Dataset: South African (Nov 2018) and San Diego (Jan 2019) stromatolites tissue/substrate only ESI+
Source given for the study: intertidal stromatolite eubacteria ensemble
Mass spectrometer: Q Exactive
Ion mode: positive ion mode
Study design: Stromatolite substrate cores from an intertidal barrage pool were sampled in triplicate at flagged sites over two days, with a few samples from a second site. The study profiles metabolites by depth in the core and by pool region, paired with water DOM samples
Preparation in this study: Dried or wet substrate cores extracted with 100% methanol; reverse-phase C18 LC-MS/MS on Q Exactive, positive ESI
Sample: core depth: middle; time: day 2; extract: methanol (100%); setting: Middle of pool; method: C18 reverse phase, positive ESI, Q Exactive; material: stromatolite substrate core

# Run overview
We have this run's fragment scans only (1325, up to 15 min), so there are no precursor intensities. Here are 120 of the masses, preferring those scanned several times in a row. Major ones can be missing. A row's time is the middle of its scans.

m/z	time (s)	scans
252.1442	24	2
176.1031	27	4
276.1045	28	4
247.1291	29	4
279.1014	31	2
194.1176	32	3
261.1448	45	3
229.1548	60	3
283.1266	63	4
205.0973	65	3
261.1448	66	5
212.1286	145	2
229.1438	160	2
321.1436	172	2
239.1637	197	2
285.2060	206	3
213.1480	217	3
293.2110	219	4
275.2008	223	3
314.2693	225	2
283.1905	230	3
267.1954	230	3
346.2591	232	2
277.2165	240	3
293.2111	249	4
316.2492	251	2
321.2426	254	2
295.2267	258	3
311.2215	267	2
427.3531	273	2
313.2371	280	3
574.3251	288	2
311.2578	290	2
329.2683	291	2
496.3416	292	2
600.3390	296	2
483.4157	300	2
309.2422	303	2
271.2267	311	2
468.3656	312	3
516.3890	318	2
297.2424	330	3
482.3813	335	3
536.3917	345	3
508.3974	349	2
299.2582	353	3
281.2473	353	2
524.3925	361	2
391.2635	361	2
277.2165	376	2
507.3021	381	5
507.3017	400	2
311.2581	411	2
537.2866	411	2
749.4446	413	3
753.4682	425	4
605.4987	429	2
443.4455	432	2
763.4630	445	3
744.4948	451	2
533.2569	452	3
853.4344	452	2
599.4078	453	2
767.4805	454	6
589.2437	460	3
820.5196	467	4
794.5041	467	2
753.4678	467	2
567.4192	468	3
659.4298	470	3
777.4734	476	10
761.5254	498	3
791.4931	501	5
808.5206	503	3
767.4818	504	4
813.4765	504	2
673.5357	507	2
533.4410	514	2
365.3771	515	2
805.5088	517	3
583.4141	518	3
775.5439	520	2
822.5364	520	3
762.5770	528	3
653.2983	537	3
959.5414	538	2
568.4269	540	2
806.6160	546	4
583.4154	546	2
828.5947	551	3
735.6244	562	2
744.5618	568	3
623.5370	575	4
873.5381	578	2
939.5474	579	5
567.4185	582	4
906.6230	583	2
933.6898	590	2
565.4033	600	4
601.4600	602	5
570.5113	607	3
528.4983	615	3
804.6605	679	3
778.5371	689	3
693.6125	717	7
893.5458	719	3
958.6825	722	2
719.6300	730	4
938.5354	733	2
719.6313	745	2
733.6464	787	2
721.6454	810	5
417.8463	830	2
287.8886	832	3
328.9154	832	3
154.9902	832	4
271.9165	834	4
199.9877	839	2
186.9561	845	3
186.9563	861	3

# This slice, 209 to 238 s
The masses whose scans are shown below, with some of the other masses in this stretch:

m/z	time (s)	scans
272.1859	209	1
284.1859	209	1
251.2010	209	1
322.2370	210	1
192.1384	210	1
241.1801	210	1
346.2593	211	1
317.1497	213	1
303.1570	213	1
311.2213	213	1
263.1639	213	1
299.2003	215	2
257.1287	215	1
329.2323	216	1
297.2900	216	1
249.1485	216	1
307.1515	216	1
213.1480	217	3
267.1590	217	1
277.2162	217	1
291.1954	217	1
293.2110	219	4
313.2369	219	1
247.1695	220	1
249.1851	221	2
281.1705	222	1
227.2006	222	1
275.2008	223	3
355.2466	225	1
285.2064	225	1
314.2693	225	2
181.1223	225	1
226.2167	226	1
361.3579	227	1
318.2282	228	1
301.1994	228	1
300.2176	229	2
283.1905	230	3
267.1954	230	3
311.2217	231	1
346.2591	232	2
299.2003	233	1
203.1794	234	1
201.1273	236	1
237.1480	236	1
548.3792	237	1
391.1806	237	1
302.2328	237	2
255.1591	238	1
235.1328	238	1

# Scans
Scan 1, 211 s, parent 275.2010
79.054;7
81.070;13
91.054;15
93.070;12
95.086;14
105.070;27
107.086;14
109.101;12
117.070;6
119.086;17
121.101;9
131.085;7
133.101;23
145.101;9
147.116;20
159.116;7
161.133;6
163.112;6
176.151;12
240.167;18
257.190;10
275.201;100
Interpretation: Composition C18H27O2+; not identified further. Estimated probability 1.00. Likely class: Fatty Acyls. May be an in-source fragment.
Fragment ions: 275.201 C18H27O2+ precursor | 257.190 C18H25O+ (loss of H2O) | 163.112 C11H15O+ | 161.133 C12H17+ | 159.116 C12H15+ | 147.116 C11H15+ | 145.101 C11H13+ | 133.101 C10H13+ | 131.085 C10H11+ | 121.101 C9H13+ | 119.086 C9H11+ | 117.070 C9H9+ | 109.101 C8H13+ | 107.086 C8H11+ | 105.070 C8H9+ | 95.086 C7H11+ | 93.070 C7H9+ | 91.054 C7H7+ | 81.070 C6H9+ | 79.054 C6H7+

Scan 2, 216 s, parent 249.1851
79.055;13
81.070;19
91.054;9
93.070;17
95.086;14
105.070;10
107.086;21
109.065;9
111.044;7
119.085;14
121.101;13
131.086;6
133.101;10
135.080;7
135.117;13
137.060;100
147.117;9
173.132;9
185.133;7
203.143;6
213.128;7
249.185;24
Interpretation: Composition C16H25O2+; not identified further. Estimated probability 1.00.
Fragment ions: 249.185 C16H25O2+ precursor | 203.143 C14H19O+ (loss of C2H6O) | 185.133 C14H17+ | 173.132 C13H17+ (loss of C3H8O2) | 147.117 C11H15+ | 137.060 C8H9O2+ | 135.117 C10H15+ | 135.080 C9H11O+ | 133.101 C10H13+ | 131.086 C10H11+ | 121.101 C9H13+ | 119.085 C9H11+ | 111.044 C6H7O2+ | 109.065 C7H9O+ | 107.086 C8H11+ | 105.070 C8H9+ | 95.086 C7H11+ | 93.070 C7H9+ | 91.054 C7H7+ | 81.070 C6H9+ | 79.055 C6H7+

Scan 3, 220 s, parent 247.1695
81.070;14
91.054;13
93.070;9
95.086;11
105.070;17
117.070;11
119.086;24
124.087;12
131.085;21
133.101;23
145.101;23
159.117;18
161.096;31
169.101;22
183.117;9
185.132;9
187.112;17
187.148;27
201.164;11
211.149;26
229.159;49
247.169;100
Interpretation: Composition C16H23O2+; not identified further. Estimated probability 1.00.
Fragment ions: 247.169 C16H23O2+ precursor | 229.159 C16H21O+ (loss of H2O) | 211.149 C16H19+ (loss of 2 H2O) | 201.164 C15H21+ (loss of CH2O2) | 187.148 C14H19+ (loss of C2H4O2) | 187.112 C13H15O+ (loss of C3H8O) | 185.132 C14H17+ (loss of C2H6O2) | 183.117 C14H15+ | 169.101 C13H13+ | 161.096 C11H13O+ (loss of C5H10O) | 159.117 C12H15+ (loss of C4H8O2) | 145.101 C11H13+ | 133.101 C10H13+ | 131.085 C10H11+ | 119.086 C9H11+ | 117.070 C9H9+ | 105.070 C8H9+ | 95.086 C7H11+ | 93.070 C7H9+ | 91.054 C7H7+ | 81.070 C6H9+

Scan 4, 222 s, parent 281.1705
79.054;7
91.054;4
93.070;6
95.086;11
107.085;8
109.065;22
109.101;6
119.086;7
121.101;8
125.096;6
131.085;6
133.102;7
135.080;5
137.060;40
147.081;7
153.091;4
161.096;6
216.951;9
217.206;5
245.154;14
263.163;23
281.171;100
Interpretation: Low-mass fragments fit 133.102 C10H13+, 125.096 C8H13O+, 109.101 C8H13+, 95.086 C7H11+, 79.054 C6H7+.

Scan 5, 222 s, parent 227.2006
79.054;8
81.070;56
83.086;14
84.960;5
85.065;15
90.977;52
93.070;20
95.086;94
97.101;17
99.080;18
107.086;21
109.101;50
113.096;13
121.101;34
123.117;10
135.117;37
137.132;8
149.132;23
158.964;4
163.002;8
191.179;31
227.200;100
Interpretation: Likely formula C14H26O2 ([M+H]+, ion C14H27O2+). Estimated probability 0.98.
Fragment ions: 227.200 C14H27O2+ precursor | 191.179 C14H23+ (loss of 2 H2O) | 149.132 C11H17+ | 137.132 C10H17+ (loss of C4H10O2) | 123.117 C9H15+ | 121.101 C9H13+ | 113.096 C7H13O+ | 109.101 C8H13+ | 107.086 C8H11+ | 99.080 C6H11O+ | 97.101 C7H13+ | 95.086 C7H11+ | 93.070 C7H9+ | 85.065 C5H9O+ | 83.086 C6H11+ | 81.070 C6H9+ | 79.054 C6H7+

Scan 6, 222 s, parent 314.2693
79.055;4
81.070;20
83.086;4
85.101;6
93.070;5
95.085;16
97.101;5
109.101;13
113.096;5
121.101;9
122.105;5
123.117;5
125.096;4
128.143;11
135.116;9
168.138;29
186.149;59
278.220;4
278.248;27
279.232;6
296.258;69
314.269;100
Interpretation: Composition C18H36NO3+; not identified further. Estimated probability 0.99.
Fragment ions: 314.269 C18H36NO3+ precursor | 296.258 C18H34NO2+ (loss of H2O) | 279.232 C18H31O2+ (loss of H2O + NH3) | 278.248 C18H32NO+ (loss of 2 H2O) | 186.149 C10H20NO2+ | 168.138 C10H18NO+ | 135.116 C10H15+ | 128.143 C8H18N+ | 125.096 C8H13O+ | 123.117 C9H15+ | 121.101 C9H13+ | 113.096 C7H13O+ | 109.101 C8H13+ | 97.101 C7H13+ | 95.085 C7H11+ | 93.070 C7H9+ | 85.101 C6H13+ | 83.086 C6H11+ | 81.070 C6H9+ | 79.055 C6H7+

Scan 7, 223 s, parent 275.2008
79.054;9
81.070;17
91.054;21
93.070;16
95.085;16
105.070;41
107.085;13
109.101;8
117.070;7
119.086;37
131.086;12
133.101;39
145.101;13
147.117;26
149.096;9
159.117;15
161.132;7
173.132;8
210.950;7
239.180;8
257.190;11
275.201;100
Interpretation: Composition C18H27O2+; not identified further. Estimated probability 1.00. Likely class: Fatty Acyls.
Fragment ions: 275.201 C18H27O2+ precursor | 257.190 C18H25O+ (loss of H2O) | 239.180 C18H23+ (loss of 2 H2O) | 173.132 C13H17+ | 161.132 C12H17+ | 159.117 C12H15+ | 149.096 C10H13O+ | 147.117 C11H15+ | 145.101 C11H13+ | 133.101 C10H13+ | 131.086 C10H11+ | 119.086 C9H11+ | 117.070 C9H9+ | 109.101 C8H13+ | 107.085 C8H11+ | 105.070 C8H9+ | 95.085 C7H11+ | 93.070 C7H9+ | 91.054 C7H7+ | 81.070 C6H9+ | 79.054 C6H7+

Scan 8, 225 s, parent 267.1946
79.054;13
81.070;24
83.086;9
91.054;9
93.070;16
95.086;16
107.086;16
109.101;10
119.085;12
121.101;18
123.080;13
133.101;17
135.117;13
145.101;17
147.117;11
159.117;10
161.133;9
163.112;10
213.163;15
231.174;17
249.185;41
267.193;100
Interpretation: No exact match. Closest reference: FA 18:2;O3 ([M+H-H2O]+ 311.2217), shifted by -44.0262 (-C2H4O). Ion formula C16H27O3+. The formula is firmer than the structure.
Fragment ions: 267.193 C16H27O3+ precursor | 249.185 C16H25O2+ (loss of H2O) | 231.174 C16H23O+ (loss of 2 H2O) | 213.163 C16H21+ (loss of 3 H2O) | 163.112 C11H15O+ | 161.133 C12H17+ | 147.117 C11H15+ | 145.101 C11H13+ | 135.117 C10H15+ | 133.101 C10H13+ | 123.080 C8H11O+ | 121.101 C9H13+ | 119.085 C9H11+ | 109.101 C8H13+ | 107.086 C8H11+ | 95.086 C7H11+ | 93.070 C7H9+ | 91.054 C7H7+ | 83.086 C6H11+ | 81.070 C6H9+ | 79.054 C6H7+

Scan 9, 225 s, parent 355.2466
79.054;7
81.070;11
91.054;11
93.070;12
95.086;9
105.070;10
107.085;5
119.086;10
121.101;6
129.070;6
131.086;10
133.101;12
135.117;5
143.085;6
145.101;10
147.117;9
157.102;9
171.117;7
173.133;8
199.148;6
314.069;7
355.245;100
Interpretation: C20H34O5, [M+H]+: C(CC1(C)C(C)CCC2(CO)C(C(=O)O)=CCCC21)C(CO)CCO or an isomer (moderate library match). (Prenol lipids).
Fragment ions: 355.245 C20H35O5+ precursor | 173.133 C13H17+ | 171.117 C13H15+ | 157.102 C12H13+ | 147.117 C11H15+ | 145.101 C11H13+ | 143.085 C11H11+ | 135.117 C10H15+ | 133.101 C10H13+ | 131.086 C10H11+ | 129.070 C10H9+ | 121.101 C9H13+ | 119.086 C9H11+ | 107.085 C8H11+ | 105.070 C8H9+ | 95.086 C7H11+ | 93.070 C7H9+ | 91.054 C7H7+ | 81.070 C6H9+ | 79.054 C6H7+

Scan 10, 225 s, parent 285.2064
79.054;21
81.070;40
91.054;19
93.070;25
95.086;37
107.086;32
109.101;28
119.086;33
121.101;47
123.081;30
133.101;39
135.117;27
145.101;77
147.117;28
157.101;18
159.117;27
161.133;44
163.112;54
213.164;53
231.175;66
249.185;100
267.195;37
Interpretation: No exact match. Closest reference: FA 18:2;O3 ([M+H-H2O]+ 311.2217), shifted by -26.0157 (-C2H2). Ion formula C16H29O4+. Treat the relationship as a lead only.
Fragment ions: 267.195 C16H27O3+ (loss of H2O) | 249.185 C16H25O2+ (loss of 2 H2O) | 231.175 C16H23O+ (loss of 3 H2O) | 213.164 C16H21+ | 147.117 C11H15+ | 145.101 C11H13+ | 135.117 C10H15+ | 133.101 C10H13+ | 123.081 C8H11O+ | 121.101 C9H13+ | 119.086 C9H11+ | 109.101 C8H13+ | 107.086 C8H11+ | 95.086 C7H11+ | 93.070 C7H9+ | 91.054 C7H7+ | 81.070 C6H9+ | 79.054 C6H7+

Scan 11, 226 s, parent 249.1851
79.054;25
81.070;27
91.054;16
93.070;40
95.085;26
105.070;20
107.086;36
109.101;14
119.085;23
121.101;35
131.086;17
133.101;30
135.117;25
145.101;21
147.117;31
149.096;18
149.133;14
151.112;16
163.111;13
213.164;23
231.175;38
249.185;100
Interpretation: Composition C16H25O2+; not identified further. Estimated probability 1.00.
Fragment ions: 249.185 C16H25O2+ precursor | 231.175 C16H23O+ (loss of H2O) | 213.164 C16H21+ (loss of 2 H2O) | 163.111 C11H15O+ (loss of C5H10O) | 151.112 C10H15O+ (loss of C6H10O) | 149.133 C11H17+ | 149.096 C10H13O+ | 147.117 C11H15+ | 145.101 C11H13+ | 135.117 C10H15+ | 133.101 C10H13+ | 131.086 C10H11+ | 121.101 C9H13+ | 119.085 C9H11+ | 109.101 C8H13+ | 107.086 C8H11+ | 105.070 C8H9+ | 95.085 C7H11+ | 93.070 C7H9+ | 91.054 C7H7+ | 81.070 C6H9+ | 79.054 C6H7+

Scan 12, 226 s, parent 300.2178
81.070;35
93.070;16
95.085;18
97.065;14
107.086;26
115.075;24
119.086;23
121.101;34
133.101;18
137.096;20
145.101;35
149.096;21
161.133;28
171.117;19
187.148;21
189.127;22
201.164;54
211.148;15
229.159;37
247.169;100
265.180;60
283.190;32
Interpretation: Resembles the [M+H]+ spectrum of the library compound (NC(CCCCCC(=O)O)CCCCC(=O)O, m/z 246.1700); the precursor differs by +C4H6. That gives C16H29NO4 ([M+H]+). The scaffold is a hypothesis.
Fragment ions: 283.190 C16H27O4+ (loss of NH3) | 265.180 C16H25O3+ (loss of H2O + NH3) | 247.169 C16H23O2+ (loss of 2 H2O + NH3) | 229.159 C16H21O+ | 211.148 C16H19+ | 201.164 C15H21+ | 187.148 C14H19+ | 161.133 C12H17+ | 149.096 C10H13O+ | 145.101 C11H13+ | 137.096 C9H13O+ | 133.101 C10H13+ | 121.101 C9H13+ | 119.086 C9H11+ | 107.086 C8H11+ | 97.065 C6H9O+ | 95.085 C7H11+ | 93.070 C7H9+ | 81.070 C6H9+

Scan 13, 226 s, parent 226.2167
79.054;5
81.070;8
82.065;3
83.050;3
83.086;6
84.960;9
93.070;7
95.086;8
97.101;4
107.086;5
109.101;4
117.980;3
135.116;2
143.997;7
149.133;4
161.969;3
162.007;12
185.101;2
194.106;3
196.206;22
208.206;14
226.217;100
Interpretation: Composition C14H28NO+; not identified further. Estimated probability 1.00.
Fragment ions: 226.217 C14H28NO+ precursor | 208.206 C14H26N+ (loss of H2O) | 196.206 C13H26N+ (loss of CH2O) | 149.133 C11H17+ | 109.101 C8H13+ | 107.086 C8H11+ | 97.101 C7H13+ | 95.086 C7H11+ | 93.070 C7H9+ | 83.086 C6H11+ | 83.050 C5H7O+ | 82.065 C5H8N+ | 81.070 C6H9+ | 79.054 C6H7+

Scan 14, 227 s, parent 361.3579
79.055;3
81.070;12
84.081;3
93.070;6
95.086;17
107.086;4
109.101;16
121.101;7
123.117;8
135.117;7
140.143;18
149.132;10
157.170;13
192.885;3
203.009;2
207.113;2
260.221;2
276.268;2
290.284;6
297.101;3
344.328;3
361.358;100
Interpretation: Likely formula C24H44N2 ([M+H]+, ion C24H45N2+). Estimated probability 0.93.
Fragment ions: 361.358 C24H45N2+ precursor | 290.284 C20H36N+ (loss of C4H9N) | 276.268 C19H34N+ (loss of C5H11N) | 157.170 C9H21N2+ | 149.132 C11H17+ | 140.143 C9H18N+ | 135.117 C10H15+ | 123.117 C9H15+ | 121.101 C9H13+ | 109.101 C8H13+ | 107.086 C8H11+ | 95.086 C7H11+ | 93.070 C7H9+ | 84.081 C5H10N+ | 81.070 C6H9+ | 79.055 C6H7+
Candidates for C24H44N2 [M+H]+, with the chance of each: CC(C)=CCCC(C)=CCCC(C)=CCN(CC=C(C)C)CCCCN (in silico): 0.21 | something else: 0.79

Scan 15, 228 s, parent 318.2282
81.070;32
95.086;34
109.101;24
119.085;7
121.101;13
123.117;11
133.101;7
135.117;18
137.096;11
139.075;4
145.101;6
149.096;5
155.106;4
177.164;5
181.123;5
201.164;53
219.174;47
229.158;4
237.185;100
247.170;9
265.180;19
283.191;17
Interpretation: Likely formula C16H28O5 ([M+NH4]+, ion C16H32NO5+). Estimated probability 0.98.
Fragment ions: 283.191 C16H27O4+ (loss of H2O + NH3) | 265.180 C16H25O3+ (loss of 2 H2O + NH3) | 247.170 C16H23O2+ | 237.185 C15H25O2+ | 229.158 C16H21O+ | 219.174 C15H23O+ | 201.164 C15H21+ | 177.164 C13H21+ | 149.096 C10H13O+ | 145.101 C11H13+ | 137.096 C9H13O+ | 135.117 C10H15+ | 133.101 C10H13+ | 123.117 C9H15+ | 121.101 C9H13+ | 119.085 C9H11+ | 109.101 C8H13+ | 95.086 C7H11+ | 81.070 C6H9+

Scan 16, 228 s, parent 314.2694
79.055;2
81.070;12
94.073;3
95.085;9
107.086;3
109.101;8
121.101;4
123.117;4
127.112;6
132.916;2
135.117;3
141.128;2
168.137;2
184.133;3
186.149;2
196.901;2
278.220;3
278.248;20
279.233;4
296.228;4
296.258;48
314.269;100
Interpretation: Composition C18H36NO3+; not identified further. Estimated probability 0.99.
Fragment ions: 314.269 C18H36NO3+ precursor | 296.258 C18H34NO2+ (loss of H2O) | 279.233 C18H31O2+ (loss of H2O + NH3) | 278.248 C18H32NO+ (loss of 2 H2O) | 186.149 C10H20NO2+ | 184.133 C10H18NO2+ | 141.128 C9H17O+ | 135.117 C10H15+ | 127.112 C8H15O+ | 123.117 C9H15+ | 121.101 C9H13+ | 109.101 C8H13+ | 107.086 C8H11+ | 95.085 C7H11+ | 81.070 C6H9+ | 79.055 C6H7+

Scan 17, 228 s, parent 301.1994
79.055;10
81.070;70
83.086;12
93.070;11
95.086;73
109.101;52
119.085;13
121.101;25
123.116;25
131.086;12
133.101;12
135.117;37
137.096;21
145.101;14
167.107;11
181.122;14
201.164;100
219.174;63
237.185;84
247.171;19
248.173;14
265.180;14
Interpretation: Likely formula C16H28O5 ([M+H]+, ion C16H29O5+). Estimated probability 0.94.
Fragment ions: 265.180 C16H25O3+ (loss of 2 H2O) | 237.185 C15H25O2+ (loss of CH2O2 + H2O) | 219.174 C15H23O+ | 201.164 C15H21+ | 181.122 C11H17O2+ | 167.107 C10H15O2+ | 145.101 C11H13+ | 137.096 C9H13O+ | 135.117 C10H15+ | 133.101 C10H13+ | 131.086 C10H11+ | 123.116 C9H15+ | 121.101 C9H13+ | 119.085 C9H11+ | 109.101 C8H13+ | 95.086 C7H11+ | 93.070 C7H9+ | 83.086 C6H11+ | 81.070 C6H9+ | 79.055 C6H7+
Candidates for C16H28O5 [M+H]+, with the chance of each: O=C(O)CCCCCCCC(=O)CCCCCCC(=O)O (in silico): 0.11 | something else: 0.89

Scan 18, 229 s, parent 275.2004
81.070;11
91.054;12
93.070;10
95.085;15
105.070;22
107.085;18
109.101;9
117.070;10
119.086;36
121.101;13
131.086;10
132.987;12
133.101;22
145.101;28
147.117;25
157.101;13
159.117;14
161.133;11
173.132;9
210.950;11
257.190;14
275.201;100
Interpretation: Composition C18H27O2+; not identified further. Estimated probability 1.00. Likely class: Fatty Acyls.
Fragment ions: 275.201 C18H27O2+ precursor | 257.190 C18H25O+ (loss of H2O) | 173.132 C13H17+ | 161.133 C12H17+ | 159.117 C12H15+ | 157.101 C12H13+ | 147.117 C11H15+ | 145.101 C11H13+ | 133.101 C10H13+ | 131.086 C10H11+ | 121.101 C9H13+ | 119.086 C9H11+ | 117.070 C9H9+ | 109.101 C8H13+ | 107.085 C8H11+ | 105.070 C8H9+ | 95.085 C7H11+ | 93.070 C7H9+ | 91.054 C7H7+ | 81.070 C6H9+

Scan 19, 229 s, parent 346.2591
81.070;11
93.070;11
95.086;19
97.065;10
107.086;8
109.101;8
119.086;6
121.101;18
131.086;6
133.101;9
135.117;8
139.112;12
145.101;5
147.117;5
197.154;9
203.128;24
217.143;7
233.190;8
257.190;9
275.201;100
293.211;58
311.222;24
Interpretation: Likely formula C18H32O5 ([M+NH4]+, ion C18H36NO5+). Estimated probability 0.99.
Fragment ions: 311.222 C18H31O4+ (loss of H2O + NH3) | 293.211 C18H29O3+ (loss of 2 H2O + NH3) | 275.201 C18H27O2+ | 257.190 C18H25O+ | 233.190 C16H25O+ | 217.143 C11H21O4+ | 203.128 C10H19O4+ | 197.154 C12H21O2+ | 147.117 C11H15+ | 145.101 C11H13+ | 139.112 C9H15O+ | 135.117 C10H15+ | 133.101 C10H13+ | 131.086 C10H11+ | 121.101 C9H13+ | 119.086 C9H11+ | 109.101 C8H13+ | 107.086 C8H11+ | 97.065 C6H9O+ | 95.086 C7H11+ | 93.070 C7H9+ | 81.070 C6H9+

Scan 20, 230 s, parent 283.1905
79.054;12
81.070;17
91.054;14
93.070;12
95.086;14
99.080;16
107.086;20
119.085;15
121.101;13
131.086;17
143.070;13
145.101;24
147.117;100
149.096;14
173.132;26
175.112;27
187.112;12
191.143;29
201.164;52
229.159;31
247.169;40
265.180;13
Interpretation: Appears at about the same time as scan 12, and the two masses fit one molecule, C16H29NO4, as [M+H]+ there and [M+H-NH3]+ here. So this ion is probably C16H27O4+.
Fragment ions: 265.180 C16H25O3+ (loss of H2O) | 247.169 C16H23O2+ (loss of 2 H2O) | 229.159 C16H21O+ (loss of 3 H2O) | 201.164 C15H21+ | 191.143 C13H19O+ (loss of C3H8O3) | 187.112 C13H15O+ | 173.132 C13H17+ | 149.096 C10H13O+ | 147.117 C11H15+ | 145.101 C11H13+ | 143.070 C7H11O3+ | 131.086 C10H11+ | 121.101 C9H13+ | 119.085 C9H11+ | 107.086 C8H11+ | 99.080 C6H11O+ | 95.086 C7H11+ | 93.070 C7H9+ | 91.054 C7H7+ | 81.070 C6H9+ | 79.054 C6H7+

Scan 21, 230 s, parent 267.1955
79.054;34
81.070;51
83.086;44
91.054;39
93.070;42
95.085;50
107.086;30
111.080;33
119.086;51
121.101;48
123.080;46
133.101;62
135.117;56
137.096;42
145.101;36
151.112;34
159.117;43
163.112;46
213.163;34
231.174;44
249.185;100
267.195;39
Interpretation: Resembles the [M+H]+ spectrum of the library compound (CC1=C(CCC(C)CC(=O)O)C2(C)CCCC(C)(C)C2C(=O)C1, m/z 321.2424); the precursor differs by -C4H6. So [M+H]+ of C16H26O3. Treat the relationship as a lead only.
Fragment ions: 267.195 C16H27O3+ precursor | 249.185 C16H25O2+ (loss of H2O) | 231.174 C16H23O+ (loss of 2 H2O) | 163.112 C11H15O+ | 151.112 C10H15O+ | 145.101 C11H13+ | 137.096 C9H13O+ | 135.117 C10H15+ | 133.101 C10H13+ | 123.080 C8H11O+ | 121.101 C9H13+ | 119.086 C9H11+ | 111.080 C7H11O+ | 107.086 C8H11+ | 95.085 C7H11+ | 93.070 C7H9+ | 91.054 C7H7+ | 83.086 C6H11+ | 81.070 C6H9+ | 79.054 C6H7+

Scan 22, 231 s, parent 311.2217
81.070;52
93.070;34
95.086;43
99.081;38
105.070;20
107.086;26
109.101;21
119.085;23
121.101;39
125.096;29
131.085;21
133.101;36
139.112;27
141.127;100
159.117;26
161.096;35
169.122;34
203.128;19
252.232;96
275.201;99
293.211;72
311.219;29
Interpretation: Comes out with scan 19, and the two masses fit one molecule, C18H32O5, as [M+NH4]+ there and [M+H-H2O]+ here. That would make the ion C18H31O4+.
Fragment ions: 311.219 C18H31O4+ precursor | 293.211 C18H29O3+ (loss of H2O) | 275.201 C18H27O2+ (loss of 2 H2O) | 203.128 C10H19O4+ | 169.122 C10H17O2+ | 161.096 C11H13O+ | 159.117 C12H15+ | 141.127 C9H17O+ | 139.112 C9H15O+ | 133.101 C10H13+ | 131.085 C10H11+ | 125.096 C8H13O+ | 121.101 C9H13+ | 119.085 C9H11+ | 109.101 C8H13+ | 107.086 C8H11+ | 105.070 C8H9+ | 99.081 C6H11O+ | 95.086 C7H11+ | 93.070 C7H9+ | 81.070 C6H9+

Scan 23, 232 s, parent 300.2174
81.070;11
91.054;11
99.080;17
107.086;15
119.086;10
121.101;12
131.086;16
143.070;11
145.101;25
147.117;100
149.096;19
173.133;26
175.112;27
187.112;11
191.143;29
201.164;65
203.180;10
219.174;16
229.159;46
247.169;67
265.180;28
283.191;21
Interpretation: Likely formula C16H26O4 ([M+NH4]+, ion C16H30NO4+). Estimated probability 0.94.
Fragment ions: 283.191 C16H27O4+ (loss of NH3) | 265.180 C16H25O3+ (loss of H2O + NH3) | 247.169 C16H23O2+ (loss of 2 H2O + NH3) | 229.159 C16H21O+ | 219.174 C15H23O+ | 203.180 C15H23+ | 201.164 C15H21+ | 191.143 C13H19O+ | 187.112 C13H15O+ | 173.133 C13H17+ | 149.096 C10H13O+ | 147.117 C11H15+ | 145.101 C11H13+ | 143.070 C7H11O3+ | 131.086 C10H11+ | 121.101 C9H13+ | 119.086 C9H11+ | 107.086 C8H11+ | 99.080 C6H11O+ | 91.054 C7H7+ | 81.070 C6H9+

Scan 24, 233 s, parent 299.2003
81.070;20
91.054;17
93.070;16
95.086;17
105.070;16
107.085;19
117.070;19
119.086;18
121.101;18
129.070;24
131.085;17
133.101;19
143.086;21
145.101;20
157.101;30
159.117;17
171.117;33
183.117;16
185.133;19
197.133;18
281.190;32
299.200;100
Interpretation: Composition C20H27O2+; not identified further. Estimated probability 1.00.
Fragment ions: 299.200 C20H27O2+ precursor | 281.190 C20H25O+ (loss of H2O) | 197.133 C15H17+ | 185.133 C14H17+ | 183.117 C14H15+ | 171.117 C13H15+ | 159.117 C12H15+ | 157.101 C12H13+ | 145.101 C11H13+ | 143.086 C11H11+ | 133.101 C10H13+ | 131.085 C10H11+ | 129.070 C10H9+ | 121.101 C9H13+ | 119.086 C9H11+ | 117.070 C9H9+ | 107.085 C8H11+ | 105.070 C8H9+ | 95.086 C7H11+ | 93.070 C7H9+ | 91.054 C7H7+ | 81.070 C6H9+

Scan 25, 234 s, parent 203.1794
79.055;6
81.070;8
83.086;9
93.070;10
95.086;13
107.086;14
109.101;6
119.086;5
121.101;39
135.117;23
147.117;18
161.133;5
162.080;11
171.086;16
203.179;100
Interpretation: Tentative composition C15H23+. The call may need more than this one scan. Estimated probability 0.84.
Fragment ions: 203.179 C15H23+ precursor | 161.133 C12H17+ (loss of C3H6) | 147.117 C11H15+ (loss of C4H8) | 135.117 C10H15+ (loss of C5H8) | 121.101 C9H13+ (loss of C6H10) | 119.086 C9H11+ (loss of C6H12) | 109.101 C8H13+ (loss of C7H10) | 107.086 C8H11+ (loss of C7H12) | 95.086 C7H11+ | 93.070 C7H9+ | 83.086 C6H11+ | 81.070 C6H9+ | 79.055 C6H7+

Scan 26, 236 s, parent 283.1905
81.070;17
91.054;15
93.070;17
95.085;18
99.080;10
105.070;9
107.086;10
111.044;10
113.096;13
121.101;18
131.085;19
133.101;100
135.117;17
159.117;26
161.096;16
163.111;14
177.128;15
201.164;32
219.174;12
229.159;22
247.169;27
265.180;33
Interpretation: Comes out with scan 12, and together they fit one molecule, C16H29NO4, as [M+H]+ there and [M+H-NH3]+ here. The ion is then C16H27O4+.
Fragment ions: 265.180 C16H25O3+ (loss of H2O) | 247.169 C16H23O2+ (loss of 2 H2O) | 229.159 C16H21O+ (loss of 3 H2O) | 219.174 C15H23O+ (loss of CH2O2 + H2O) | 201.164 C15H21+ | 177.128 C12H17O+ | 163.111 C11H15O+ | 135.117 C10H15+ | 133.101 C10H13+ | 131.085 C10H11+ | 121.101 C9H13+ | 113.096 C7H13O+ | 111.044 C6H7O2+ | 107.086 C8H11+ | 105.070 C8H9+ | 99.080 C6H11O+ | 95.085 C7H11+ | 93.070 C7H9+ | 91.054 C7H7+ | 81.070 C6H9+

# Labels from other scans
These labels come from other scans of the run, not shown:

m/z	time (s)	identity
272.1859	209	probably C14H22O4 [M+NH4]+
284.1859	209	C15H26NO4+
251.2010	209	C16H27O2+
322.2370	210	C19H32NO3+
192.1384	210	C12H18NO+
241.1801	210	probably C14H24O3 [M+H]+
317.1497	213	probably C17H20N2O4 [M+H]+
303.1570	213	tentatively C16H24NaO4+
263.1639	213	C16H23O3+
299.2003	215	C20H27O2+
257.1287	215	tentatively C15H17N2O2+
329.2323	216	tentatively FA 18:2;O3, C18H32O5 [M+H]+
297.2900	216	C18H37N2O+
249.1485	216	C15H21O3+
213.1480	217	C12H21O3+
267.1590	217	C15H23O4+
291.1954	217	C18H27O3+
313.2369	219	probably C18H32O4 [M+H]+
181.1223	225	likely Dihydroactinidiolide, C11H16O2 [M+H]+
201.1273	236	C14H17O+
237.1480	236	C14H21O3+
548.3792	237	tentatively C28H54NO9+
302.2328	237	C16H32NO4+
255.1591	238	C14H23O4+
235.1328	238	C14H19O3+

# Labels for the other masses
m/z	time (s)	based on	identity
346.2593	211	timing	probably [M+NH4]+ of the molecule that gives 329.2323 (tentatively FA 18:2;O3)
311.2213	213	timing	probably [M+H-H2O]+ of the molecule that gives 329.2323 (tentatively FA 18:2;O3)
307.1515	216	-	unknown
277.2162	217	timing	probably [M+H-2H2O]+ of the molecule that gives 313.2369 (C18H32O4)
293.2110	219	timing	probably [M+H-2H2O]+ of the molecule that gives 329.2323 (tentatively FA 18:2;O3)
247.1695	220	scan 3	C16H23O2+
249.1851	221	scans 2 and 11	C16H25O2+
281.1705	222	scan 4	unknown
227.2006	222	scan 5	probably C14H26O2 [M+H]+
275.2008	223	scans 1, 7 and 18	C18H27O2+
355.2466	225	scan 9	tentatively CC1CCC2(CO)C(C(=O)O)=CCCC2C1(C)CCC(CO)CCO or an isomer, C20H34O5 [M+H]+
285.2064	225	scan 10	C16H29O4+
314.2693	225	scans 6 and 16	C18H36NO3+
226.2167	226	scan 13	C14H28NO+
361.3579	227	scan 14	probably C24H44N2 [M+H]+
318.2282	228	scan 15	probably C16H28O5 [M+NH4]+
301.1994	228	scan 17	probably C16H28O5 [M+H]+
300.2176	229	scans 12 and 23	probably C16H29NO4 [M+H]+
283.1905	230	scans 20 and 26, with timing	probably [M+H-H2O]+ of the molecule that gives 318.2282 (C16H28O5)
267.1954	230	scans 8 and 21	probably C16H26O3 [M+H]+
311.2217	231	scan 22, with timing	probably [M+H-H2O]+ of the molecule that gives 346.2591 (C18H32O5)
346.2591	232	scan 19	probably C18H32O5 [M+NH4]+
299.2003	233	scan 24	C20H27O2+
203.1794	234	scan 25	tentatively C15H23+
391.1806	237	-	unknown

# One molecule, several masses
- At 216 s, 4 masses probably come from one molecule, tentatively FA 18:2;O3 (C18H32O5): 329.2323 [M+H]+, 346.2593 [M+NH4]+, 311.2213 [M+H-H2O]+ and 293.2110 [M+H-2H2O]+.
- At 219 s, 2 masses probably come from one molecule, C18H32O4: 313.2369 [M+H]+ and 277.2162 [M+H-2H2O]+.
- At 228 s, 2 masses probably come from one molecule, C16H28O5: 318.2282 [M+NH4]+ and 283.1905 [M+H-H2O]+.
- At 232 s, 2 masses probably come from one molecule, C18H32O5: 346.2591 [M+NH4]+ and 311.2217 [M+H-H2O]+.